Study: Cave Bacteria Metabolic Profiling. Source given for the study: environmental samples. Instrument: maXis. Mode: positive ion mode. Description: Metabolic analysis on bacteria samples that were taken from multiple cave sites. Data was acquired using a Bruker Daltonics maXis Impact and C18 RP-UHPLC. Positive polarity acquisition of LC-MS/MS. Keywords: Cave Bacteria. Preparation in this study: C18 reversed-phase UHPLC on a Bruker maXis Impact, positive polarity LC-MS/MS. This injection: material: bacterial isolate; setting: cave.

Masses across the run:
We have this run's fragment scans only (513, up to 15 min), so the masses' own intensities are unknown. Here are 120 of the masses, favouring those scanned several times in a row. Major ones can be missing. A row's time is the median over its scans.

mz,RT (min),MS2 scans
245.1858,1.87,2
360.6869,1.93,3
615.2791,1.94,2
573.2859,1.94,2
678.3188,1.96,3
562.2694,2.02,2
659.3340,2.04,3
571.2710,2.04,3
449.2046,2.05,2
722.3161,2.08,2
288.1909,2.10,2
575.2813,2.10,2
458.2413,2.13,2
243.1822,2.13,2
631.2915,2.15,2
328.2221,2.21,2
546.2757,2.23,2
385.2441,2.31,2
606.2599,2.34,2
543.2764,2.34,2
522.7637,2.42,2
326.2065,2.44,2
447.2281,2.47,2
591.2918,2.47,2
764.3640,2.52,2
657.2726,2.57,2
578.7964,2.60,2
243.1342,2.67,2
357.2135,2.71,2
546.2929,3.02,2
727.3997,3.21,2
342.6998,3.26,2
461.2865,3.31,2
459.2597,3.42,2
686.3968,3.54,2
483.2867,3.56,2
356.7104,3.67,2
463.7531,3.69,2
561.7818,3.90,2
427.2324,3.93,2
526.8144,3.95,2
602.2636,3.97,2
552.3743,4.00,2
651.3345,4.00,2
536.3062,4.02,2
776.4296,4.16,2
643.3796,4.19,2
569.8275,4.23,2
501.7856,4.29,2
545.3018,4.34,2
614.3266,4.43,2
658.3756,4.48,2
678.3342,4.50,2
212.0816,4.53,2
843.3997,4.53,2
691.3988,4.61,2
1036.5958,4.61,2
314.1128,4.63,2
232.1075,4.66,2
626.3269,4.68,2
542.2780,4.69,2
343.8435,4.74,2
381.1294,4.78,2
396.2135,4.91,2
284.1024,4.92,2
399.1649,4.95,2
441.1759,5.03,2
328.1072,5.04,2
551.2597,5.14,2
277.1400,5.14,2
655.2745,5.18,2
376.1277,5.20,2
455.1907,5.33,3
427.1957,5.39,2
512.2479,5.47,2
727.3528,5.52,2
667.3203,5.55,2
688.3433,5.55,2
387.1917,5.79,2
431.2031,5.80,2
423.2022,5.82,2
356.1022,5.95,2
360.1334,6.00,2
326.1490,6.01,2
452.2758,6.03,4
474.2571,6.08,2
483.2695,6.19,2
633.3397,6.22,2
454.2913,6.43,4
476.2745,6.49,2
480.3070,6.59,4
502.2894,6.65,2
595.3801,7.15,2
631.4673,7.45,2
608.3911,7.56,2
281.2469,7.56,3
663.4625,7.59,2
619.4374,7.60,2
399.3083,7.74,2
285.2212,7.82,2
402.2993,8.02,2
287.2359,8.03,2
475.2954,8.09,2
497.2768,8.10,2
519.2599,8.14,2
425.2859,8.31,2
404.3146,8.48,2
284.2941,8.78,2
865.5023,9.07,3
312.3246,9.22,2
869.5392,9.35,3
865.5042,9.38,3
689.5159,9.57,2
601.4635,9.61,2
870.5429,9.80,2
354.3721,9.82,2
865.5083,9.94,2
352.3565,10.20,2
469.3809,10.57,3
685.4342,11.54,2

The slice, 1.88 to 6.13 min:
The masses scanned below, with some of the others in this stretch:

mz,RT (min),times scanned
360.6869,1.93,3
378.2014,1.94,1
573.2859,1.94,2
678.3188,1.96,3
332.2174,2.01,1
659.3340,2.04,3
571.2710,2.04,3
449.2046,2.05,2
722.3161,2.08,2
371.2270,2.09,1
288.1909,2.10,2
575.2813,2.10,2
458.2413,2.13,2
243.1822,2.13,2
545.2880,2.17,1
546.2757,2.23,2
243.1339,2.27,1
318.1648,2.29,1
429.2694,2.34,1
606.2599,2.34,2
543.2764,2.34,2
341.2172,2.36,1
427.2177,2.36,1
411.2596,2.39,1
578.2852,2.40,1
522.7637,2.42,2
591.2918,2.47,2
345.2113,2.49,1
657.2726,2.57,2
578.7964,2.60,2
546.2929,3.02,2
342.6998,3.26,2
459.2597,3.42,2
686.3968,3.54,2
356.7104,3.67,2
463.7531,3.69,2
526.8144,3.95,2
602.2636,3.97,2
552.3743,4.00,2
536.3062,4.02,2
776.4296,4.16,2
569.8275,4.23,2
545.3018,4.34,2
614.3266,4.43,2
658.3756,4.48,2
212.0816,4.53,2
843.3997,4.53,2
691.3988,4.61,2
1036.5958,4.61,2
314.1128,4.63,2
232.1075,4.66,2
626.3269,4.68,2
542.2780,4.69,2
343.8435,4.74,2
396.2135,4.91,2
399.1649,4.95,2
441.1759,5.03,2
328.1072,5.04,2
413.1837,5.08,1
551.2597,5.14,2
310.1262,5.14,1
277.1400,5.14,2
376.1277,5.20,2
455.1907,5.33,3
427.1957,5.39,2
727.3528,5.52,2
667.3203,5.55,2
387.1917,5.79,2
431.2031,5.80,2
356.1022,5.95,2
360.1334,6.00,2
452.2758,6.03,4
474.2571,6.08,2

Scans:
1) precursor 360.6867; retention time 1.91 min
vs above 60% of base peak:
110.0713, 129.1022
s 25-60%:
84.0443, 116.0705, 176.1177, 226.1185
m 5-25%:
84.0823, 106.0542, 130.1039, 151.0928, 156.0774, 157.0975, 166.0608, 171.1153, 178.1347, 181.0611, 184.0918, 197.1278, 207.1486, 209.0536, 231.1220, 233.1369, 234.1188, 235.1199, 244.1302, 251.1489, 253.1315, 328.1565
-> Low-mass fragments fit 116.0705 C5H10NO2+, 84.0823 C5H10N+. Often a marker: 84.0823 (lysine or pipecolate immonium); isomers are possible.

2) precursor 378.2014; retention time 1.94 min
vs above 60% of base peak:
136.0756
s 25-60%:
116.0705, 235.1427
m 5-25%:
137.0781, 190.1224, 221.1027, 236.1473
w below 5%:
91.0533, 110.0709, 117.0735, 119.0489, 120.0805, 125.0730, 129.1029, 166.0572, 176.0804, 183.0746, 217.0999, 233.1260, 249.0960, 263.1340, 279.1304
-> [M+H]+ of C19H27N3O5; probably Tyr-Val-Pro, CC(C)C(NC(=O)C(N)Cc1ccc(O)cc1)C(=O)N1CCCC1C(=O)O or a near isomer. (p = 0.77). Likely class: Carboxylic acids and derivatives.
Annotated peaks: 116.0705 C5H10NO2+; 119.0489 C8H7O+; 136.0756 C8H10NO+; 190.1224 C12H16NO+; 235.1427 C13H19N2O2+

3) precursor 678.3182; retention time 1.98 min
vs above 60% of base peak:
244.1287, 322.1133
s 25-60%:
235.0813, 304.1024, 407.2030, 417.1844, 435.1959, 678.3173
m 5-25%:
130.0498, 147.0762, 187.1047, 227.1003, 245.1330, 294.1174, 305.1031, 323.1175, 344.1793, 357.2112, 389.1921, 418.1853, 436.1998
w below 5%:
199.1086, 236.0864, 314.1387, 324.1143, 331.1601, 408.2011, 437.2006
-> Tentative composition C29H44N9O10+. (p = 0.61).
Annotated peaks: 130.0498 C5H8NO3+; 147.0762 C5H11N2O3+; 678.3173 C29H44N9O10+ precursor

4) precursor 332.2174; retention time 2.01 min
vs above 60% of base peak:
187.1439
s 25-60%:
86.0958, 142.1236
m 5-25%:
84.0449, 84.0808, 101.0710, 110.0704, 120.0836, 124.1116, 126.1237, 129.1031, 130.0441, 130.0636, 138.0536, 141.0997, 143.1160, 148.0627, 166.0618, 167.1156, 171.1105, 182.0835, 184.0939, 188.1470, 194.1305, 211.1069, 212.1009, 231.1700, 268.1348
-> Likely formula C15H29N3O5 ([M+H]+, ion C15H30N3O5+). This scan alone may not settle the call. (p = 0.91).
Annotated peaks: 84.0449 C4H6NO+; 84.0808 C5H10N+; 86.0958 C5H12N+; 101.0710 C4H9N2O+; 110.0704 C5H8N3+; 124.1116 C8H14N+; 129.1031 C6H13N2O+; 130.0636 C9H8N+; 138.0536 C7H8NO2+; 142.1236 C8H16NO+; 166.0618 C7H8N3O2+; 184.0939 C4H14N3O5+; 187.1439 C9H19N2O2+; 231.1700 C11H23N2O3+
Possible structures for C15H29N3O5 [M+H]+ (probability): Thr-Ile-Val, CCC(C)C(NC(=O)C(N)C(C)O)C(=O)NC(C(=O)O)C(C)C: 12%; Thr-Leu-Val, CC(C)CC(NC(=O)C(N)C(C)O)C(=O)NC(C(=O)O)C(C)C: 8%; other: 80%

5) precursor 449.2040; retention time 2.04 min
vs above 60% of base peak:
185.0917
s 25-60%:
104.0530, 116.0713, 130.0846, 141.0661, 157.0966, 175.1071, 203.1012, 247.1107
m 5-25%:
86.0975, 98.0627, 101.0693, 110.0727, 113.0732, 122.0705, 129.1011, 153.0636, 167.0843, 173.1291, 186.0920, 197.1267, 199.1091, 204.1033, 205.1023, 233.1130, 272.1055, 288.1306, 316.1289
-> Tentatively CSCCC(NC(=O)C(NC(=O)C(N)C(C)O)C(C)O)C(=O)N1CCCC1C(=O)O or a related isomer (C18H32N4O7S, [M+H]+). (p = 0.56). Likely class: Carboxylic acids and derivatives.
Annotated peaks: 86.0975 C5H12N+; 101.0693 C4H9N2O+; 104.0530 C4H10NS+; 116.0713 C5H10NO2+; 122.0705 C6H8N3+; 129.1011 C6H13N2O+; 141.0661 C6H9N2O2+; 157.0966 C7H13N2O2+; 173.1291 C8H17N2O2+; 175.1071 C7H15N2O3+; 185.0917 C8H13N2O3+; 199.1091 C9H15N2O3+; 203.1012 C8H15N2O4+; 247.1107 C10H19N2O3S+; 272.1055 C11H18N3O3S+; 316.1289 C16H18N3O4+

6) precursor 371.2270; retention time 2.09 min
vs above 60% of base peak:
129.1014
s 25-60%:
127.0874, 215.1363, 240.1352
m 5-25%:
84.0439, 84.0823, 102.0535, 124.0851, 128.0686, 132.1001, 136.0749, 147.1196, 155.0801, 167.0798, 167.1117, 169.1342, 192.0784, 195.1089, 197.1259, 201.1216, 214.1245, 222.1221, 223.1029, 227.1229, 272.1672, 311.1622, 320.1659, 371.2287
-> Low-mass fragments fit 102.0535 C4H8NO2+, 84.0823 C5H10N+. Often a marker: 84.0823 (lysine or pipecolate immonium); isomers are possible.

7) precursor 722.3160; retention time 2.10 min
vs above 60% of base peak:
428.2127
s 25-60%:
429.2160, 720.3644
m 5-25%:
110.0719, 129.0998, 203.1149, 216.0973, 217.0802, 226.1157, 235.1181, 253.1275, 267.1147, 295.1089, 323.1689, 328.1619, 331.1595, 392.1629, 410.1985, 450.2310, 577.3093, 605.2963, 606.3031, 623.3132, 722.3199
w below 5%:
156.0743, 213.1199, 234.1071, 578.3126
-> Likely formula C32H47N7O10S ([M+H]+, ion C32H48N7O10S+). This scan alone may not settle the call. (p = 0.75).
Annotated peaks: 110.0719 C5H8N3+; 203.1149 C7H15N4O3+; 213.1199 C5H17N4O5+; 226.1157 C5H16N5O5+; 722.3199 C32H48N7O10S+ precursor
Possible structures for C32H47N7O10S [M+H]+ (probability): CS(=O)CCC(N)C(=O)NC(Cc1ccccc1)C(=O)N1CCCC1C(=O)N1CCCC1C(=O)NC(CCC(N)=O)C(=O)NC(CO)C(=O)O (in silico): 14%; other: 86%

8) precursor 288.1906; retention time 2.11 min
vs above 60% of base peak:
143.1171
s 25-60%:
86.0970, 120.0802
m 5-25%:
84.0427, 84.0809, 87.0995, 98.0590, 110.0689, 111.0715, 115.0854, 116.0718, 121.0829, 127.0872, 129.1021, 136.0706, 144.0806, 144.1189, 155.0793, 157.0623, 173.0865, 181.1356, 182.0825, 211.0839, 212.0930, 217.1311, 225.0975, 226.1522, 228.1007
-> Likely formula C13H25N3O4 ([M+H]+, ion C13H26N3O4+). This scan alone may not settle the call. (p = 0.81).
Annotated peaks: 84.0427 C4H6NO+; 84.0809 C5H10N+; 86.0970 C5H12N+; 98.0590 C5H8NO+; 115.0854 C5H11N2O+; 116.0718 C5H10NO2+; 120.0802 C8H10N+; 127.0872 C6H11N2O+; 129.1021 C6H13N2O+; 136.0706 C3H10N3O3+; 143.1171 C7H15N2O+; 144.0806 C10H10N+; 157.0623 C6H9N2O3+; 181.1356 C10H17N2O+
Possible structures for C13H25N3O4 [M+H]+ (probability): Leu-Gly-Val, CC(C)CC(N)C(=O)NCC(=O)NC(C(=O)O)C(C)C: 20%; Ile-Gly-Val, CCC(C)C(N)C(=O)NCC(=O)NC(C(=O)O)C(C)C: 12%; other: 68%

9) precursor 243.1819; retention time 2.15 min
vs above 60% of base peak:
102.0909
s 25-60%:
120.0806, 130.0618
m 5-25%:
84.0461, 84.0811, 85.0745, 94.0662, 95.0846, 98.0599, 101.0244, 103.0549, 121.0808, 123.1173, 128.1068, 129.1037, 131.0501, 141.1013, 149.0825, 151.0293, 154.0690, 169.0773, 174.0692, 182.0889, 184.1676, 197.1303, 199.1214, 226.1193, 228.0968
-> Ranked ion formulas (unconfirmed): C11H23N4O2+ 0.23. Low-mass fragments fit 94.0662 C6H8N+, 85.0745 C4H9N2+, 84.0811 C5H10N+, 84.0461 C4H6NO+. Often a marker: 84.0811 (lysine or pipecolate immonium); isomers are possible.

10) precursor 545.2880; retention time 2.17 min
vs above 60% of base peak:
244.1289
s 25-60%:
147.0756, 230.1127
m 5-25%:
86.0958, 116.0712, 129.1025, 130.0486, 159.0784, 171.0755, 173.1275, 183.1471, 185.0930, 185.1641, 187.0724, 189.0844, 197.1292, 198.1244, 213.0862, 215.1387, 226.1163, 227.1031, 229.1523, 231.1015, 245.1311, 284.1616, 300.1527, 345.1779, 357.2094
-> Likely formula C23H40N6O9 ([M+H]+, ion C23H41N6O9+). (p = 0.89). Likely class: Carboxylic acids and derivatives. This scan alone may not settle the call.
Annotated peaks: 86.0958 C5H12N+; 116.0712 C5H10NO2+; 129.1025 C6H13N2O+; 147.0756 C5H11N2O3+; 171.0755 C7H11N2O3+; 173.1275 C8H17N2O2+; 185.0930 C8H13N2O3+; 185.1641 C10H21N2O+; 197.1292 C10H17N2O2+; 198.1244 C9H16N3O2+; 215.1387 C10H19N2O3+; 229.1523 C11H21N2O3+; 230.1127 C9H16N3O4+; 244.1289 C10H18N3O4+; 345.1779 C14H25N4O6+
Possible structures for C23H40N6O9 [M+H]+ (probability): CC(C)C(NC(=O)C1CCCN1C(=O)C(NC(=O)C(CCC(N)=O)NC(=O)C(N)C(C)O)C(C)O)C(=O)O (in silico): 18%; other: 82%

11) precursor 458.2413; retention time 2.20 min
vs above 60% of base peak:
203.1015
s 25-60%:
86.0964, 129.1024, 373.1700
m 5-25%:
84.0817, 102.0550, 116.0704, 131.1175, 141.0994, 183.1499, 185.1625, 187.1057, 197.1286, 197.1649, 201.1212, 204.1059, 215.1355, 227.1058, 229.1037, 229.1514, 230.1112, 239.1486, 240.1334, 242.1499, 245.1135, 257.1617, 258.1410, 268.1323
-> Low-mass fragments fit 116.0704 C5H10NO2+, 102.0550 C4H8NO2+, 86.0964 C5H12N+, 84.0817 C5H10N+. Often a marker: 86.0964 (leucine or isoleucine immonium), 84.0817 (lysine or pipecolate immonium); isomers are possible.

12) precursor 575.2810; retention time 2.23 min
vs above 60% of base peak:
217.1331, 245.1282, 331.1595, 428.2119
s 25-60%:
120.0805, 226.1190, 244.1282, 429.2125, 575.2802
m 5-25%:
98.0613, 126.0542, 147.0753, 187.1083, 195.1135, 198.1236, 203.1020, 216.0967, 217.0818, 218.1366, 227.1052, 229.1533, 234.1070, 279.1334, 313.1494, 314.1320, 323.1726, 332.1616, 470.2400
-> [M+H]+ of C27H38N6O8; probably NC(=O)CCC(NC(=O)C1CCCN1C(=O)C1CCCN1C(=O)C(N)Cc1ccccc1)C(=O)NC(CO)C(=O)O or a near isomer. (p = 0.75).
Annotated peaks: 98.0613 C5H8NO+; 120.0805 C8H10N+; 126.0542 C6H8NO2+; 187.1083 C8H15N2O3+; 195.1135 C10H15N2O2+; 198.1236 C9H16N3O2+; 217.1331 C13H17N2O+; 226.1190 C10H16N3O3+; 229.1533 C11H21N2O3+; 234.1070 C8H16N3O5+; 245.1282 C14H17N2O2+; 470.2400 C24H32N5O5+; 575.2802 C27H39N6O8+ precursor

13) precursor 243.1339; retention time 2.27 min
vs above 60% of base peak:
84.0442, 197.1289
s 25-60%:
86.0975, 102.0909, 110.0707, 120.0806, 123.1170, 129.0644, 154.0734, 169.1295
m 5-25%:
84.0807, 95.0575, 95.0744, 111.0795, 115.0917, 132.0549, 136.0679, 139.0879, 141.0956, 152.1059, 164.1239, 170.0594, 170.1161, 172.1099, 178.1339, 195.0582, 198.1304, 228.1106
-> Tentative composition C11H19N2O4+. (p = 0.83). Likely class: Carboxylic acids and derivatives.
Annotated peaks: 84.0442 C4H6NO+; 84.0807 C5H10N+; 86.0975 C5H12N+; 102.0909 C5H12NO+; 111.0795 C7H11O+; 120.0806 C8H10N+; 123.1170 C9H15+; 129.0644 C5H9N2O2+; 139.0879 C7H11N2O+; 152.1059 C9H14NO+ loss of C2H5NO3; 170.1161 C9H16NO2+ loss of C2H3NO2; 197.1289 C10H17N2O2+ loss of CH2O2
Possible structures for C11H18N2O4 [M+H]+ (probability): Pyroglutamylleucine, CC(C)CC(NC(=O)C1CCC(=O)N1)C(=O)O: 12%; CC(C)CC1NC(=O)C2CC(O)C(O)N2C1=O (in silico): 5%; other: 83%

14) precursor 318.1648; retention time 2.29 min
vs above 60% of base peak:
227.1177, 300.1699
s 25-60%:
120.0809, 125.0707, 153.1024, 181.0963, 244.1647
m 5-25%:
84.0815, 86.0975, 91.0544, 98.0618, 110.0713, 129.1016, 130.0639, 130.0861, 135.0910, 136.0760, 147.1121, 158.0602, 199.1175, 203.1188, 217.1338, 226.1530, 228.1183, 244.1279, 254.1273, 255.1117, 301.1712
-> Likely formula C13H23N3O6 ([M+H]+, ion C13H24N3O6+). This scan alone may not settle the call. (p = 0.73).
Annotated peaks: 84.0815 C5H10N+; 86.0975 C5H12N+; 91.0544 C7H7+; 98.0618 C5H8NO+; 110.0713 C5H8N3+; 120.0809 C8H10N+; 125.0707 C6H9N2O+; 129.1016 C6H13N2O+; 130.0639 C9H8N+; 130.0861 C6H12NO2+; 135.0910 C8H11N2+; 136.0760 C8H10NO+; 147.1121 C6H15N2O2+; 153.1024 C8H13N2O+; 158.0602 C10H8NO+; 181.0963 C9H13N2O2+; 203.1188 C12H15N2O+; 226.1530 C11H20N3O2+ loss of C2H4O4; 244.1279 C10H18N3O4+ loss of C3H6O2; 244.1647 C11H22N3O3+ loss of C2H2O3

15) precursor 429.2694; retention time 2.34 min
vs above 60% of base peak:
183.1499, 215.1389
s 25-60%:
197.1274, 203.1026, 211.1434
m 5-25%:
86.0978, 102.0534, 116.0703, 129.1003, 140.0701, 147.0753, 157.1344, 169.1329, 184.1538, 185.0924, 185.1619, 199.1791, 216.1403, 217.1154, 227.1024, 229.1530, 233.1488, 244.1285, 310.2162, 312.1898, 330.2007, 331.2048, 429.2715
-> Tentative composition C20H37N4O6+. (p = 0.77). Likely class: Polypeptides.
Annotated peaks: 86.0978 C5H12N+; 116.0703 C5H10NO2+; 140.0701 C7H10NO2+; 147.0753 C5H11N2O3+; 157.1344 C8H17N2O+; 169.1329 C9H17N2O+; 183.1499 C10H19N2O+; 185.0924 C8H13N2O3+; 197.1274 C10H17N2O2+; 199.1791 C11H23N2O+; 203.1026 C8H15N2O4+; 211.1434 C11H19N2O2+; 215.1389 C10H19N2O3+; 227.1024 C10H15N2O4+; 229.1530 C11H21N2O3+; 233.1488 C10H21N2O4+; 244.1285 C10H18N3O4+; 312.1898 C15H26N3O4+; 330.2007 C15H28N3O5+ loss of C5H9NO; 429.2715 C20H37N4O6+ precursor

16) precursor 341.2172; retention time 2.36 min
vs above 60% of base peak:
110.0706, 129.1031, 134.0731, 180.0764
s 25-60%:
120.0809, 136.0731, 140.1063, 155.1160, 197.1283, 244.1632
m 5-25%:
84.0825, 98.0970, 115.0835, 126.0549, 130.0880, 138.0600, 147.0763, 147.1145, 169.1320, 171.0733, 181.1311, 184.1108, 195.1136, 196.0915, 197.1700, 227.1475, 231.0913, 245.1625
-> Likely formula C16H28N4O4 ([M+H]+, ion C16H29N4O4+). This scan alone may not settle the call. (p = 0.70).
Annotated peaks: 84.0825 C5H10N+; 98.0970 C6H12N+; 110.0706 C5H8N3+; 120.0809 C8H10N+; 126.0549 C6H8NO2+; 129.1031 C6H13N2O+; 130.0880 C6H12NO2+; 140.1063 C8H14NO+; 147.0763 C5H11N2O3+; 147.1145 C6H15N2O2+; 169.1320 C9H17N2O+; 180.0764 C8H10N3O2+; 181.1311 C5H17N4O3+; 184.1108 C13H14N+; 195.1136 C10H15N2O2+; 197.1283 C10H17N2O2+; 244.1632 C11H22N3O3+ loss of C5H7NO

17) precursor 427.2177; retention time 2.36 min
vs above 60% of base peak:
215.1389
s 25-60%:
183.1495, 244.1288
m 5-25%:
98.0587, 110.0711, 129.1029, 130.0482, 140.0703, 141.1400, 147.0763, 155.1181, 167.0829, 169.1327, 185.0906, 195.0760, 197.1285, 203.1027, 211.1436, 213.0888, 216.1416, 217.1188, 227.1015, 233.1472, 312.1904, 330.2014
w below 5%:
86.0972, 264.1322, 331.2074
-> Tentative composition C19H31N4O7+. (p = 0.82).
Annotated peaks: 86.0972 C5H12N+; 110.0711 C5H8N3+; 129.1029 C6H13N2O+; 140.0703 C7H10NO2+; 141.1400 C8H17N2+; 147.0763 C5H11N2O3+; 155.1181 C8H15N2O+; 167.0829 C8H11N2O2+; 169.1327 C9H17N2O+; 183.1495 C10H19N2O+; 185.0906 C8H13N2O3+; 195.0760 C9H11N2O3+; 197.1285 C10H17N2O2+; 203.1027 C8H15N2O4+; 211.1436 C11H19N2O2+; 215.1389 C10H19N2O3+; 217.1188 C9H17N2O4+; 233.1472 C10H21N2O4+; 244.1288 C10H18N3O4+; 312.1904 C15H26N3O4+; 330.2014 C15H28N3O5+ loss of C4H3NO2

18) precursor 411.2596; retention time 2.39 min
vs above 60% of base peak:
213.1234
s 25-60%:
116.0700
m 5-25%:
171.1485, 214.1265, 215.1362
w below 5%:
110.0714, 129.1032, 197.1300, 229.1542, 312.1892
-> [M+H]+ of C20H34N4O5; probably CC(C)C(N)C(=O)NC(C(=O)N1CCCC1C(=O)N1CCCC1C(=O)O)C(C)C or a near isomer. (p = 0.76). Likely class: Polypeptides.
Annotated peaks: 116.0700 C5H10NO2+; 171.1485 C9H19N2O+; 213.1234 C10H17N2O3+

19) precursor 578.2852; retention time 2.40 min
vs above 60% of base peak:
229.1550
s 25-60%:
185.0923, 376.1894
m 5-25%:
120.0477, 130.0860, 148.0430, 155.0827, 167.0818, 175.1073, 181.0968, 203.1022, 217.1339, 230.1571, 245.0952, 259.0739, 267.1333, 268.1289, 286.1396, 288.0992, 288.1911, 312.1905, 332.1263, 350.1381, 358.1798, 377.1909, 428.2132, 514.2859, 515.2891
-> Likely formula C24H43N5O9S ([M+H]+, ion C24H44N5O9S+). (p = 0.87).
Annotated peaks: 120.0477 C4H10NOS+; 130.0860 C6H12NO2+; 148.0430 C5H10NO2S+; 155.0827 C7H11N2O2+; 167.0818 C8H11N2O2+; 175.1073 C7H15N2O3+; 181.0968 C9H13N2O2+; 185.0923 C8H13N2O3+; 203.1022 C8H15N2O4+; 217.1339 C13H17N2O+; 229.1550 C11H21N2O3+; 268.1289 C12H18N3O4+; 288.1911 C13H26N3O4+

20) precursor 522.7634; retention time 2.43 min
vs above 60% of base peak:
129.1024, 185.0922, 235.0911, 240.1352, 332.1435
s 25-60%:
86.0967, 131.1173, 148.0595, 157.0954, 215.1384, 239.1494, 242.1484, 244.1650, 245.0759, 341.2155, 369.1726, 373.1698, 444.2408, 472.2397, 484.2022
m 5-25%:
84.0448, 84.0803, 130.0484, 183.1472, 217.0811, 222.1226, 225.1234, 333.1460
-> Low-mass fragments fit 86.0967 C5H12N+, 84.0803 C5H10N+. Often a marker: 86.0967 (leucine or isoleucine immonium), 84.0803 (lysine or pipecolate immonium); isomers are possible.

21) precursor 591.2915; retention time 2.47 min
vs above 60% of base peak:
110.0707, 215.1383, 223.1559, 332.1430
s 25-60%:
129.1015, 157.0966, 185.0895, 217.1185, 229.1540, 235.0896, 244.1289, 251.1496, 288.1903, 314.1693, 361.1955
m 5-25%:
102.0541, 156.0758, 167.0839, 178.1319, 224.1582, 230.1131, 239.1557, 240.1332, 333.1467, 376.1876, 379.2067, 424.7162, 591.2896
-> Low-mass fragments fit 102.0541 C4H8NO2+.

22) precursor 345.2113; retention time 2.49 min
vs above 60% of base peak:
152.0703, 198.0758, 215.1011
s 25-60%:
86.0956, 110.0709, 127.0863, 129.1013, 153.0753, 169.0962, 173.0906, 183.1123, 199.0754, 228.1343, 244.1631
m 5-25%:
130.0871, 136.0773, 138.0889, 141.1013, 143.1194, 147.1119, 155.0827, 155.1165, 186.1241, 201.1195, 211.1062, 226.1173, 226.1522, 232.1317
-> Low-mass fragments fit 86.0956 C5H12N+. Often a marker: 86.0956 (leucine or isoleucine immonium); isomers are possible.

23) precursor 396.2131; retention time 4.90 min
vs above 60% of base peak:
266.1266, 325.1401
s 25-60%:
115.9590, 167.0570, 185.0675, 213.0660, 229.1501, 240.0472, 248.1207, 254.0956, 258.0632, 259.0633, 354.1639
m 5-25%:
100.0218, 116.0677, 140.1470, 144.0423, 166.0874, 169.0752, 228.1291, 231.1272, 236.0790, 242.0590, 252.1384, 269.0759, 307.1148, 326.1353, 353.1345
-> Losses from the precursor: C3H6 to 354.1639.

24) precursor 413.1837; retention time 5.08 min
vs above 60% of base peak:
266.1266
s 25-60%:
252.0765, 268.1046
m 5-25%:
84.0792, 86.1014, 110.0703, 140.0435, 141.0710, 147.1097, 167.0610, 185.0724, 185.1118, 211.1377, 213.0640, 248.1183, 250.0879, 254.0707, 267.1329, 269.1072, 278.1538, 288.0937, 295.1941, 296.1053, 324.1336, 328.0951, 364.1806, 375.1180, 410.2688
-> Tentatively CC(C)C(NC(=O)c1cc2c(cn1)[nH]c1ccccc12)C(=O)NC(C(=O)O)C(C)O or a related isomer (C21H24N4O5, [M+H]+). This scan alone may not settle the call. (p = 0.68).
Annotated peaks: 84.0792 C5H10N+; 110.0703 C5H8N3+; 141.0710 C11H9+; 167.0610 C11H7N2+; 185.0724 C11H9N2O+; 248.1183 C16H14N3+; 250.0879 C16H12NO2+; 252.0765 C14H10N3O2+; 267.1329 C13H19N2O4+; 278.1538 C19H20NO+; 295.1941 C18H23N4+; 296.1053 C16H14N3O3+; 324.1336 C18H18N3O3+ loss of C3H7NO2; 328.0951 C16H14N3O5+ loss of C5H11N

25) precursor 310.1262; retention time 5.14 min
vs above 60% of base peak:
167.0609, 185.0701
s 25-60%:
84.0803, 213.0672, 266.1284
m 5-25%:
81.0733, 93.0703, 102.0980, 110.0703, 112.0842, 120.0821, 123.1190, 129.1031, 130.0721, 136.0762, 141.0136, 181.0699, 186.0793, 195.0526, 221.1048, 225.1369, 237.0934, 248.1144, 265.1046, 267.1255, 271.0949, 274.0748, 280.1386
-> Losses from the precursor: CH3NO to 265.1046. Low-mass fragments fit 84.0803 C5H10N+. Often a marker: 84.0803 (lysine or pipecolate immonium); isomers are possible.

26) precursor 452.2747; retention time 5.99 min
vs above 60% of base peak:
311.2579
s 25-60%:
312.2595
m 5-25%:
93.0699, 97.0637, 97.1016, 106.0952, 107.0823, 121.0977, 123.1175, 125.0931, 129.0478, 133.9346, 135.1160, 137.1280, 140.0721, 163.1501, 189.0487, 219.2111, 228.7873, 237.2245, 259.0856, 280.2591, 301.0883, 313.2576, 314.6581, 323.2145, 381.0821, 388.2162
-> LPE 16:1, C21H42NO7P, [M+H]+; lysophosphatidylethanolamine by its class-specific fragments.
Annotated peaks: 93.0699 C7H9+; 97.0637 C6H9O+; 97.1016 C7H13+; 123.1175 C9H15+; 135.1160 C10H15+; 140.0721 C7H10NO2+; 163.1501 C12H19+; 219.2111 C16H27+; 311.2579 C19H35O3+

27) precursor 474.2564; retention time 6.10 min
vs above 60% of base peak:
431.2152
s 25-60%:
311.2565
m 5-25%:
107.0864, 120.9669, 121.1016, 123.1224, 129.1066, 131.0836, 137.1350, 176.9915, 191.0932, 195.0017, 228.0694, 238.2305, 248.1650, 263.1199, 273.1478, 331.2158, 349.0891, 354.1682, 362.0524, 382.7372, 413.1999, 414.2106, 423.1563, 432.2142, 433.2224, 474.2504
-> Elutes with scan 26, and together they fit one molecule, C21H42NO7P, as [M+H]+ there and [M+Na]+ here. Likely the lipid LPE 16:1 (C21H42NO7P, [M+Na]+). (p = 0.75).
Annotated peaks: 107.0864 C8H11+; 120.9669 C2H2O4P+; 121.1016 C9H13+; 176.9915 C3H7NaO5P+; 273.1478 C10H26O6P+; 431.2152 C19H37NaO7P+ loss of C2H5N; 432.2142 C18H36NNaO7P+ loss of C3H6

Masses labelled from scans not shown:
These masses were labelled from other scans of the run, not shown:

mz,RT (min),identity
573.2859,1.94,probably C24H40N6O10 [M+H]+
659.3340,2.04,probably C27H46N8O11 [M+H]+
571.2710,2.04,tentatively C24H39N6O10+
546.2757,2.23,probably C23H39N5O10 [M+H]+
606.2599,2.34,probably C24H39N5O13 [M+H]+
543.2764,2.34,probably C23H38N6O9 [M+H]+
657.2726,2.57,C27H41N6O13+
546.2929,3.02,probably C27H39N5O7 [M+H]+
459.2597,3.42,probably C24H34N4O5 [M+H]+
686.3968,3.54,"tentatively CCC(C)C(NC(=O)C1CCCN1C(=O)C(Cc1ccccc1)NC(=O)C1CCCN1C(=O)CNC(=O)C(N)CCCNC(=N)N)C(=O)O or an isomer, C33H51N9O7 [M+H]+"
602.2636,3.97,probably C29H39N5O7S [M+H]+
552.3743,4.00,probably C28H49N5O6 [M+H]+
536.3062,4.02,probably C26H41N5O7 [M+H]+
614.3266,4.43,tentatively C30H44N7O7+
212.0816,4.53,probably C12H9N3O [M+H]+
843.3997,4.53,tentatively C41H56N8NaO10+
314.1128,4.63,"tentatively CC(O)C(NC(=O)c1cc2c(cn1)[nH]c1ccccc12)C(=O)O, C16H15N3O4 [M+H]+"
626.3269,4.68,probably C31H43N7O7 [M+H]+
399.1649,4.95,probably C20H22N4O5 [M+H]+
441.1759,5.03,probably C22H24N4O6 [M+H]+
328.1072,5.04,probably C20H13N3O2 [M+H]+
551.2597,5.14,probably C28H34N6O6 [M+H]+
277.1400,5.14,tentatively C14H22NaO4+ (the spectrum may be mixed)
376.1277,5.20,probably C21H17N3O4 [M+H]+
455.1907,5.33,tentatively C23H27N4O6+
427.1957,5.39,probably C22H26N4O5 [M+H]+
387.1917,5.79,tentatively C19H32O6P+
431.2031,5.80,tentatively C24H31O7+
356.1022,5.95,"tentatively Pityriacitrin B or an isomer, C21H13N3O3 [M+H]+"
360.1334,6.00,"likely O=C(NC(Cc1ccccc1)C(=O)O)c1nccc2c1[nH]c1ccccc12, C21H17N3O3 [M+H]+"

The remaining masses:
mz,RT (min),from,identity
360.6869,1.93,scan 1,unknown
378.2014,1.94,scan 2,"likely Tyr-Val-Pro or an isomer, C19H27N3O5 [M+H]+"
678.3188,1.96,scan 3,tentatively C29H44N9O10+
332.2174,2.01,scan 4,probably C15H29N3O5 [M+H]+
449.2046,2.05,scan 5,"tentatively CSCCC(NC(=O)C(NC(=O)C(N)C(C)O)C(C)O)C(=O)N1CCCC1C(=O)O or an isomer, C18H32N4O7S [M+H]+"
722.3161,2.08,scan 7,probably C32H47N7O10S [M+H]+
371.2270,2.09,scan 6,unknown
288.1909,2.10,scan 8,probably C13H25N3O4 [M+H]+
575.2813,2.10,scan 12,"likely NC(=O)CCC(NC(=O)C1CCCN1C(=O)C1CCCN1C(=O)C(N)Cc1ccccc1)C(=O)NC(CO)C(=O)O or an isomer, C27H38N6O8 [M+H]+"
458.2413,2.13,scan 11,unknown
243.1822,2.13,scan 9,unknown
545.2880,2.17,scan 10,probably C23H40N6O9 [M+H]+
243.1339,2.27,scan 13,tentatively C11H19N2O4+
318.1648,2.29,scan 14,probably C13H23N3O6 [M+H]+
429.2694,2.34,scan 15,tentatively C20H37N4O6+
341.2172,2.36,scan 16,probably C16H28N4O4 [M+H]+
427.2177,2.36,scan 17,tentatively C19H31N4O7+
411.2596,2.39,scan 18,"likely CC(C)C(N)C(=O)NC(C(=O)N1CCCC1C(=O)N1CCCC1C(=O)O)C(C)C or an isomer, C20H34N4O5 [M+H]+"
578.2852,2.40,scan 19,probably C24H43N5O9S [M+H]+
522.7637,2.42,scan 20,unknown
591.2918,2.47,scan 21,unknown
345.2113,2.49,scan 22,unknown
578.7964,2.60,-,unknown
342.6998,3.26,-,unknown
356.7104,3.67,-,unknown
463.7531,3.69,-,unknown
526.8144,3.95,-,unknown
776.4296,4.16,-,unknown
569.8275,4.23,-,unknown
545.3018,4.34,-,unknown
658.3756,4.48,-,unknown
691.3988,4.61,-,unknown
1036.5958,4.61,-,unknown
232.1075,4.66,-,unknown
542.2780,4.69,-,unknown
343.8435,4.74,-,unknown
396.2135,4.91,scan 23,unknown
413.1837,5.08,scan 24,"tentatively CC(C)C(NC(=O)c1cc2c(cn1)[nH]c1ccccc12)C(=O)NC(C(=O)O)C(C)O or an isomer, C21H24N4O5 [M+H]+"
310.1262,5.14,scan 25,unknown
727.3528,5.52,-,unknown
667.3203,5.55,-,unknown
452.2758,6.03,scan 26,"LPE 16:1, C21H42NO7P [M+H]+"
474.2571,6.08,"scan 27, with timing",probably [M+Na]+ of the molecule that gives 452.2758 (LPE 16:1)

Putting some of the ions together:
- At 6.03 min, 2 masses probably come from one molecule, LPE 16:1 (C21H42NO7P): 452.2758 [M+H]+ and 474.2571 [M+Na]+.